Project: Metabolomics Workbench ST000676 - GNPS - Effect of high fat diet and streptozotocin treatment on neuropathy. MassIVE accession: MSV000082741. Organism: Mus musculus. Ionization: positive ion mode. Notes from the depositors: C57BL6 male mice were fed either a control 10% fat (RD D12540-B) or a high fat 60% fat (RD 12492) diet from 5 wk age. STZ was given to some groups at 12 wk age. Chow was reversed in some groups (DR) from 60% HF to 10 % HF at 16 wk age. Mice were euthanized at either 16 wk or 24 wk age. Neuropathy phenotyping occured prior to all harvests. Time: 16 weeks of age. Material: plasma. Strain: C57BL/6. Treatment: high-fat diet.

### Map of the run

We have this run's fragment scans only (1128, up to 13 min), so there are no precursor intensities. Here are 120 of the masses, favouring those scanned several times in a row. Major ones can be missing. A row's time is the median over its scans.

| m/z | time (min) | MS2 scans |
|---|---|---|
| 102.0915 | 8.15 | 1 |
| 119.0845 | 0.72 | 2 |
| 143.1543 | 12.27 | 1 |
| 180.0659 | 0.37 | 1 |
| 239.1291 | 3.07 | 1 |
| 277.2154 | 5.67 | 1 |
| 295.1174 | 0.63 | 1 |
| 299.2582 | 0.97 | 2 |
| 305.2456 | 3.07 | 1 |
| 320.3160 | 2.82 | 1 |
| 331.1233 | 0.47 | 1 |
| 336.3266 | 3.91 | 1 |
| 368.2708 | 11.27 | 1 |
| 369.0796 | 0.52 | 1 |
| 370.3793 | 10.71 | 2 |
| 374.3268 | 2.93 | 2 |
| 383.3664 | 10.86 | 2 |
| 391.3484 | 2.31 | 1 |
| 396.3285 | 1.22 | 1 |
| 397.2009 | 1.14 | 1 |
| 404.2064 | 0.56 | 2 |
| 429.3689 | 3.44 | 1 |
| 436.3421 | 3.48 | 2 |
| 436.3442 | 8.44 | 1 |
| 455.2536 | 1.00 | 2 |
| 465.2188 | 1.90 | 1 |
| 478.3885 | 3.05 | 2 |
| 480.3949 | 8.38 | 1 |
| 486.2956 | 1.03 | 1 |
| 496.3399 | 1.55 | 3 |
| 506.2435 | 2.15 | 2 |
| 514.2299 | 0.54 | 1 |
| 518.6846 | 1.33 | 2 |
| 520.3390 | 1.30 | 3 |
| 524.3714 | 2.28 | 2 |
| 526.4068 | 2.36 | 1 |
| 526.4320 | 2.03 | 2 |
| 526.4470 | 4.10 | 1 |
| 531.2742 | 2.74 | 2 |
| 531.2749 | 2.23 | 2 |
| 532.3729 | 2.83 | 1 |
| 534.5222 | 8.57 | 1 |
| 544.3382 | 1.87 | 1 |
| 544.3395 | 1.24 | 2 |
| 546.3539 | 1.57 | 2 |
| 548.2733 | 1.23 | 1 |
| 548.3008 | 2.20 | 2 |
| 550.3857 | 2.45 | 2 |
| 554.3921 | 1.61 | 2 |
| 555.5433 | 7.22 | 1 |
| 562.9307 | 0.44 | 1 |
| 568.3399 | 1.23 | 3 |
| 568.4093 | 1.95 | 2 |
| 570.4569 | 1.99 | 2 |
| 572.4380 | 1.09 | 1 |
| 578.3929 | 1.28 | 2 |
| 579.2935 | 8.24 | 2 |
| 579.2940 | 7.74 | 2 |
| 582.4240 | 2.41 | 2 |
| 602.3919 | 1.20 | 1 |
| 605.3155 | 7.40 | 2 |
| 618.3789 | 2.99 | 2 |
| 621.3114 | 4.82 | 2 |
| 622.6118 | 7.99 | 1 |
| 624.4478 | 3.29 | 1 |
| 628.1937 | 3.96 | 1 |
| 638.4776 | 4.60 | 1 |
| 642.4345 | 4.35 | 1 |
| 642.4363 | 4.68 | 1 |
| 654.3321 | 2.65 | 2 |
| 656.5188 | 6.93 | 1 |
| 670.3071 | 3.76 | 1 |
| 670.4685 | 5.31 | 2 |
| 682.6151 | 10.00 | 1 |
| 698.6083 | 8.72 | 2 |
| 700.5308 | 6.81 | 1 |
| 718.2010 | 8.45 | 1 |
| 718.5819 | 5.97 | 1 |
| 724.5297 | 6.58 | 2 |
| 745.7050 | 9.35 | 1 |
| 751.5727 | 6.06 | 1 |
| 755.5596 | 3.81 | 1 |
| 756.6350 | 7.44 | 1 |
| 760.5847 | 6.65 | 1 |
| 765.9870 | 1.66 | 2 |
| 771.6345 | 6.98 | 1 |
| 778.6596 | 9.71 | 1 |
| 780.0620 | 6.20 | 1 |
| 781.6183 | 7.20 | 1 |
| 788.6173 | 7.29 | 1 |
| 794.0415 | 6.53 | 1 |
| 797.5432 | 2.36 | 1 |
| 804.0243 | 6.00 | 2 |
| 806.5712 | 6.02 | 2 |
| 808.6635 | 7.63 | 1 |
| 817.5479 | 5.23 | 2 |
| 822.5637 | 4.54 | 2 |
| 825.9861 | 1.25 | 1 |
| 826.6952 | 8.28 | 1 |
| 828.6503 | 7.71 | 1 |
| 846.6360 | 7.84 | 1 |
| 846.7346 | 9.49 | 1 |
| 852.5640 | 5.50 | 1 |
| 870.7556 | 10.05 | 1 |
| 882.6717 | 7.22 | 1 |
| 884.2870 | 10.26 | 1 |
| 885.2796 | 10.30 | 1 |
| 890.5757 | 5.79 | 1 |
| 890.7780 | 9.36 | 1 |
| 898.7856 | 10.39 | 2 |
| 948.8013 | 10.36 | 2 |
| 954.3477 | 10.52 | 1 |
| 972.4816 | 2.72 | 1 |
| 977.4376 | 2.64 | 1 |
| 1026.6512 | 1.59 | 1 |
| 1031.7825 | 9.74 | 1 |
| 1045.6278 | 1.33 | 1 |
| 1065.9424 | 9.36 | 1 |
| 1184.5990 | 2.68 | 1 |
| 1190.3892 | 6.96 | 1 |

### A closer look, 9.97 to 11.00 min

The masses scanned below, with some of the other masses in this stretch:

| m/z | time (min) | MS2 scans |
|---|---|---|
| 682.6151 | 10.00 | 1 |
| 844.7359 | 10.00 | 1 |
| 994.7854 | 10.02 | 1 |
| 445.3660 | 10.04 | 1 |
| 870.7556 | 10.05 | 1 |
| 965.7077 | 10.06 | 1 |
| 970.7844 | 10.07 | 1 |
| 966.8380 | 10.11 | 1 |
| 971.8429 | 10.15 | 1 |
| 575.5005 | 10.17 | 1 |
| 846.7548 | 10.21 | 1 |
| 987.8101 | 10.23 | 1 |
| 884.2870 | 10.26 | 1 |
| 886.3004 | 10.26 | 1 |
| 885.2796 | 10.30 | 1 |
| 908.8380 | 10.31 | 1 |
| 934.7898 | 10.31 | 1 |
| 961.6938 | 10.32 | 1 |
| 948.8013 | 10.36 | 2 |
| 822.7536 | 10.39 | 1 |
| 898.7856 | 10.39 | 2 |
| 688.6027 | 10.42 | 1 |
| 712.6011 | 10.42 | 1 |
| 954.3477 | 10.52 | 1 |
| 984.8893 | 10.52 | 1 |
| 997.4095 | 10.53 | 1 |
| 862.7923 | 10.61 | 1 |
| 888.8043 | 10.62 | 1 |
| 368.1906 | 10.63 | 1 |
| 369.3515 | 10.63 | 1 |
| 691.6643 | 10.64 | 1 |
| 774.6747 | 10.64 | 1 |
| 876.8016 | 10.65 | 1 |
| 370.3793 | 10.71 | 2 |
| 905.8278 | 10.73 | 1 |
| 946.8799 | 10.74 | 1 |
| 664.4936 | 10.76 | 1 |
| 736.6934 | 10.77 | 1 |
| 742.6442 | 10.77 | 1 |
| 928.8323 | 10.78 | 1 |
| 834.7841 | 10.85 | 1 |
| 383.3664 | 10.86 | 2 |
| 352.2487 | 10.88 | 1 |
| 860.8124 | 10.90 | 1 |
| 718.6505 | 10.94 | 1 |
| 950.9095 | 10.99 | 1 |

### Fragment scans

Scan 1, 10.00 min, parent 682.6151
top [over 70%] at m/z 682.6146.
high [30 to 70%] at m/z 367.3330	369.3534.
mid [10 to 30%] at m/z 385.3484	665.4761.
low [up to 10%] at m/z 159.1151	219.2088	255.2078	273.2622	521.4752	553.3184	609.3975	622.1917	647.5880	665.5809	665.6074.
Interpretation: Tentative composition C45H80NO3+. A better scan would help confirm this.

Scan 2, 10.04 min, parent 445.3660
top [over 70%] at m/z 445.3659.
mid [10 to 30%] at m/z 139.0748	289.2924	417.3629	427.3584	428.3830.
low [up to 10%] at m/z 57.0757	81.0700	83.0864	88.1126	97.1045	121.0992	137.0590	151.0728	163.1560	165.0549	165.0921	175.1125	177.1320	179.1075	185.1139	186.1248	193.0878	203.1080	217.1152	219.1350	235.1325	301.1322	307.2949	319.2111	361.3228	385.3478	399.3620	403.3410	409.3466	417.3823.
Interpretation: Tentative composition C29H49O3+. A better scan would help confirm this.

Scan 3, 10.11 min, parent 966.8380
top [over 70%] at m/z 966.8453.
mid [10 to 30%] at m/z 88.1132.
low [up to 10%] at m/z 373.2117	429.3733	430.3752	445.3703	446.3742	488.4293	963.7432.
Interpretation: Tentative composition C62H110NO6+. The selected precursor is its M+2 isotope peak.

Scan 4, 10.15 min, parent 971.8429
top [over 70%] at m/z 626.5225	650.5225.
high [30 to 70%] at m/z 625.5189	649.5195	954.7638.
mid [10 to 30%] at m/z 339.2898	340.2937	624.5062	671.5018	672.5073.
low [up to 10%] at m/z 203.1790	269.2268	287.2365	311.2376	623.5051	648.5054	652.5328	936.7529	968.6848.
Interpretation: Ion C65H111O5+, likely [M+H]+ of C65H110O5; structure open.
Peak assignments: 203.1790 = C15H23+; 269.2268 = C20H29+; 287.2365 = C20H31O+; 311.2376 = C22H31O+; 339.2898 = C21H39O3+; 623.5051 = C41H67O4+; 625.5189 = C41H69O4+; 626.5225 = C41H70O4+•; 649.5195 = C43H69O4+; 650.5225 = C43H70O4+•; 672.5073 = C45H68O4+•

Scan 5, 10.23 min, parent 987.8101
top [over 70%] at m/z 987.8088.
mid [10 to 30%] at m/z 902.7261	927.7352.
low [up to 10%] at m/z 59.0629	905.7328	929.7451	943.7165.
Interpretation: A weak lead: PS O-50:2, C56H108NO9P, [M+NH4]+. A better scan would help confirm this.
Peak assignments: 902.7261 = C51H101NO9P+ (loss of C5H11N); 927.7352 = C54H104O9P+ (loss of C2H8N2); 987.8088 = C56H112N2O9P+ (precursor)

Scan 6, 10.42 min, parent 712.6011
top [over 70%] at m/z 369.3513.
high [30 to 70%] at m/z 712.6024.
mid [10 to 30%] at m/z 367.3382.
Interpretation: Tentative composition C49H78NO2+.
Peak assignments: 369.3513 = C27H45+; 712.6024 = C49H78NO2+ (precursor)

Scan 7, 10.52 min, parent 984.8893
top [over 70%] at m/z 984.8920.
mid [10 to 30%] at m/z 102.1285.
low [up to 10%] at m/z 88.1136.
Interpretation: Tentative composition C63H118NO6+. A better scan would help confirm this.

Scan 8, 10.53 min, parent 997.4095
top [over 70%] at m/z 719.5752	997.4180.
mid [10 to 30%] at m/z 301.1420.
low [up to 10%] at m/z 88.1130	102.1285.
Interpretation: Fragments with one fitting formula: 102.1285 C6H16N+, 88.1130 C5H14N+. Formula: undetermined. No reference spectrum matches.

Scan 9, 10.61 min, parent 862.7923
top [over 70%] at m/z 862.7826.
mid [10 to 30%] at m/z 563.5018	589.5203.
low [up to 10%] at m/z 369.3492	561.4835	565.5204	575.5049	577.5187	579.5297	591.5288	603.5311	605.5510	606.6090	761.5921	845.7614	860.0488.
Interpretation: Tentative composition C54H104NO6+.
Peak assignments: 369.3492 = C27H45+; 563.5018 = C36H67O4+; 565.5204 = C36H69O4+; 575.5049 = C37H67O4+; 577.5187 = C37H69O4+; 589.5203 = C38H69O4+; 603.5311 = C39H71O4+; 605.5510 = C39H73O4+; 845.7614 = C54H101O6+ (loss of NH3); 862.7826 = C54H104NO6+ (precursor)

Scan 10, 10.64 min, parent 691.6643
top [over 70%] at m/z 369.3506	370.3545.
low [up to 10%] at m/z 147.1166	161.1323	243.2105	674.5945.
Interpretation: Fragments with one fitting formula: 161.1323 C12H17+, 147.1166 C11H15+. Formula: undetermined. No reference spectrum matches.

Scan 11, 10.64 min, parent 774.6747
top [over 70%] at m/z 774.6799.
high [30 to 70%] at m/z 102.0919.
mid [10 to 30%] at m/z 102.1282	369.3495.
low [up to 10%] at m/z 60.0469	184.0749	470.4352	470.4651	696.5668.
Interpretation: Fragments with one fitting formula: 102.1282 C6H16N+, 102.0919 C5H12NO+. Formula: undetermined. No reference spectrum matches.

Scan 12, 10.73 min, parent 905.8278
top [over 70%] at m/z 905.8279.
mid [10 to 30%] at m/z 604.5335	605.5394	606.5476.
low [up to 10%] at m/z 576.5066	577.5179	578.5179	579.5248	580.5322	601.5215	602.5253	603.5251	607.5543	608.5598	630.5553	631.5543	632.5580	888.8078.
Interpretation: Tentative composition C56H109N2O6+. This ion alone may not settle the call.
Peak assignments: 580.5322 = C36H70NO4+; 603.5251 = C38H69NO4+•; 604.5335 = C38H70NO4+; 605.5394 = C38H71NO4+•; 606.5476 = C38H72NO4+; 608.5598 = C38H74NO4+; 631.5543 = C40H73NO4+•; 632.5580 = C40H74NO4+; 905.8279 = C56H109N2O6+ (precursor)

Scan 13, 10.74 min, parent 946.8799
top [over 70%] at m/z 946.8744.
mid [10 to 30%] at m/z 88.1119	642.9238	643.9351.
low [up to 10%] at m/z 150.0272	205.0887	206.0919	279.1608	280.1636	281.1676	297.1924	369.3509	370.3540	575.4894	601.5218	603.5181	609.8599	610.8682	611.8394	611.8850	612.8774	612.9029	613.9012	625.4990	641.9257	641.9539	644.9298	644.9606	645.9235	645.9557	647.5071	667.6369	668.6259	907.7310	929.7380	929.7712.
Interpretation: Tentative composition C60H116NO6+. A better scan would help confirm this.

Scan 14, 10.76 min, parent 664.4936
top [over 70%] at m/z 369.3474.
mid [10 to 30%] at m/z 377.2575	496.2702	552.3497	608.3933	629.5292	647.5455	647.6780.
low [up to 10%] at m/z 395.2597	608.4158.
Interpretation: Tentative composition C39H70NO5S+. A better scan would help confirm this.

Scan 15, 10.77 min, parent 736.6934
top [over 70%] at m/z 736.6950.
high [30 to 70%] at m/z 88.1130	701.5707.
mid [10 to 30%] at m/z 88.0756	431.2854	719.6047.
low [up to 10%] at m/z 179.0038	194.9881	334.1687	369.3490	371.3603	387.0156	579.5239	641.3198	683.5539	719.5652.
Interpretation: Tentative composition C50H90NO2+. A better scan would help confirm this.

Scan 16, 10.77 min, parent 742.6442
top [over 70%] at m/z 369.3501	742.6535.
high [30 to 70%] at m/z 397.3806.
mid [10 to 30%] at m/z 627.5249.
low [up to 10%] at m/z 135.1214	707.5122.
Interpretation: A weak lead: CE 24:6, C51H80O2, [M+NH4]+. A better scan would help confirm this.
Peak assignments: 369.3501 = C27H45+; 397.3806 = C29H49+; 742.6535 = C51H84NO2+ (precursor)

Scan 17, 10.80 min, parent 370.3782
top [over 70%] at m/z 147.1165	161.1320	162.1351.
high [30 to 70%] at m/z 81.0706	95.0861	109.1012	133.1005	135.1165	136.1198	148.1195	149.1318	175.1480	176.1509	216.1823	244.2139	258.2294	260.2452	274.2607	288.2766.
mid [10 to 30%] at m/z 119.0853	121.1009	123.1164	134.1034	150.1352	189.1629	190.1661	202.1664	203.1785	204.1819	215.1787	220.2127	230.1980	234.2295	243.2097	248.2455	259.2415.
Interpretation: Fragments with one fitting formula: 161.1320 C12H17+, 149.1318 C11H17+, 147.1165 C11H15+, 135.1165 C10H15+, 133.1005 C10H13+, 123.1164 C9H15+, 121.1009 C9H13+, 119.0853 C9H11+, 109.1012 C8H13+, 95.0861 C7H11+, 81.0706 C6H9+. Formula: undetermined. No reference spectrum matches.

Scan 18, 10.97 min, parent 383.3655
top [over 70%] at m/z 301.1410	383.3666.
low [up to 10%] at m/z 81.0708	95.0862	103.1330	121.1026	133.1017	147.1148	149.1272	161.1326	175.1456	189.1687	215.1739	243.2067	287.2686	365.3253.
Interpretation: Tentative composition C28H47+. A better scan would help confirm this.

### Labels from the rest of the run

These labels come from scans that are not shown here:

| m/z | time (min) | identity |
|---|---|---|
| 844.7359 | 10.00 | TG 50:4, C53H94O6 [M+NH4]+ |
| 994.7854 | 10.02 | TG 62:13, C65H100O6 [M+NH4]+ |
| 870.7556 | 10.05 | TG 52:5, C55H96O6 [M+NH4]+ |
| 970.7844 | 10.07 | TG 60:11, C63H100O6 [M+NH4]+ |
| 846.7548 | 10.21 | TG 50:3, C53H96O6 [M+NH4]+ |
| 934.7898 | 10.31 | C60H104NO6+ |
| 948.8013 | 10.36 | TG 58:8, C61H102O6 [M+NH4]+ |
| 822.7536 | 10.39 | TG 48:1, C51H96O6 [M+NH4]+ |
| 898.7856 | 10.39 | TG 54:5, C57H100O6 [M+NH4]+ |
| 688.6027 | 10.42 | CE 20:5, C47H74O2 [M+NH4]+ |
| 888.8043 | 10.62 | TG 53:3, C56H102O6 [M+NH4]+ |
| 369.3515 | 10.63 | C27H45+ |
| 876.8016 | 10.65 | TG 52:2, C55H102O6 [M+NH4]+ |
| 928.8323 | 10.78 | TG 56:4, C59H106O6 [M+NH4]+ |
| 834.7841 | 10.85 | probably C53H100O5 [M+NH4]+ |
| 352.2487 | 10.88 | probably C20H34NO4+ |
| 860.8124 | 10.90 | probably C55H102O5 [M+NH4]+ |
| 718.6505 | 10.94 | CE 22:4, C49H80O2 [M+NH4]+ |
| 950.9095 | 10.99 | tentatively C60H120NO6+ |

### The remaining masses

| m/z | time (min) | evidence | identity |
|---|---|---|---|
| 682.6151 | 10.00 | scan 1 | tentatively C45H80NO3+ |
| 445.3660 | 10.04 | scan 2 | tentatively C29H49O3+ |
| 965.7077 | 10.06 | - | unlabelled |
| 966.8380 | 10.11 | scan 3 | perhaps an isotope peak of C62H110NO6+ |
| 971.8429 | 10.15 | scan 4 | probably C65H110O5 [M+H]+ |
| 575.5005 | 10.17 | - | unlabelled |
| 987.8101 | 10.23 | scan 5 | tentatively PS O-50:2, C56H108NO9P [M+NH4]+ |
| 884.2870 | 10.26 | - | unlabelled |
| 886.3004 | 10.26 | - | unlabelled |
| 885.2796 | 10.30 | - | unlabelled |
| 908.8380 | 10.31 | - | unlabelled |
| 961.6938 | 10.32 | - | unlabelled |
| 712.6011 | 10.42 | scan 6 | tentatively C49H78NO2+ |
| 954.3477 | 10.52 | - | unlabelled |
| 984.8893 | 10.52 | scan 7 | tentatively C63H118NO6+ |
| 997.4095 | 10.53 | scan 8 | unlabelled |
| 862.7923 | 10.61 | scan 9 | tentatively C54H104NO6+ |
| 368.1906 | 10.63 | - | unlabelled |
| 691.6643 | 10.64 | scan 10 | unlabelled |
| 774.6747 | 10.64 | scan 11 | unlabelled |
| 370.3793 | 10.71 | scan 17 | unlabelled |
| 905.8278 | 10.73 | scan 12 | tentatively C56H109N2O6+ |
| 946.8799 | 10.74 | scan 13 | tentatively C60H116NO6+ |
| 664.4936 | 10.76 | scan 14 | tentatively C39H70NO5S+ |
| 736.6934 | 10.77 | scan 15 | tentatively C50H90NO2+ |
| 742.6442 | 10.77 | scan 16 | tentatively CE 24:6, C51H80O2 [M+NH4]+ |
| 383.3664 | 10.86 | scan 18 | tentatively C28H47+ |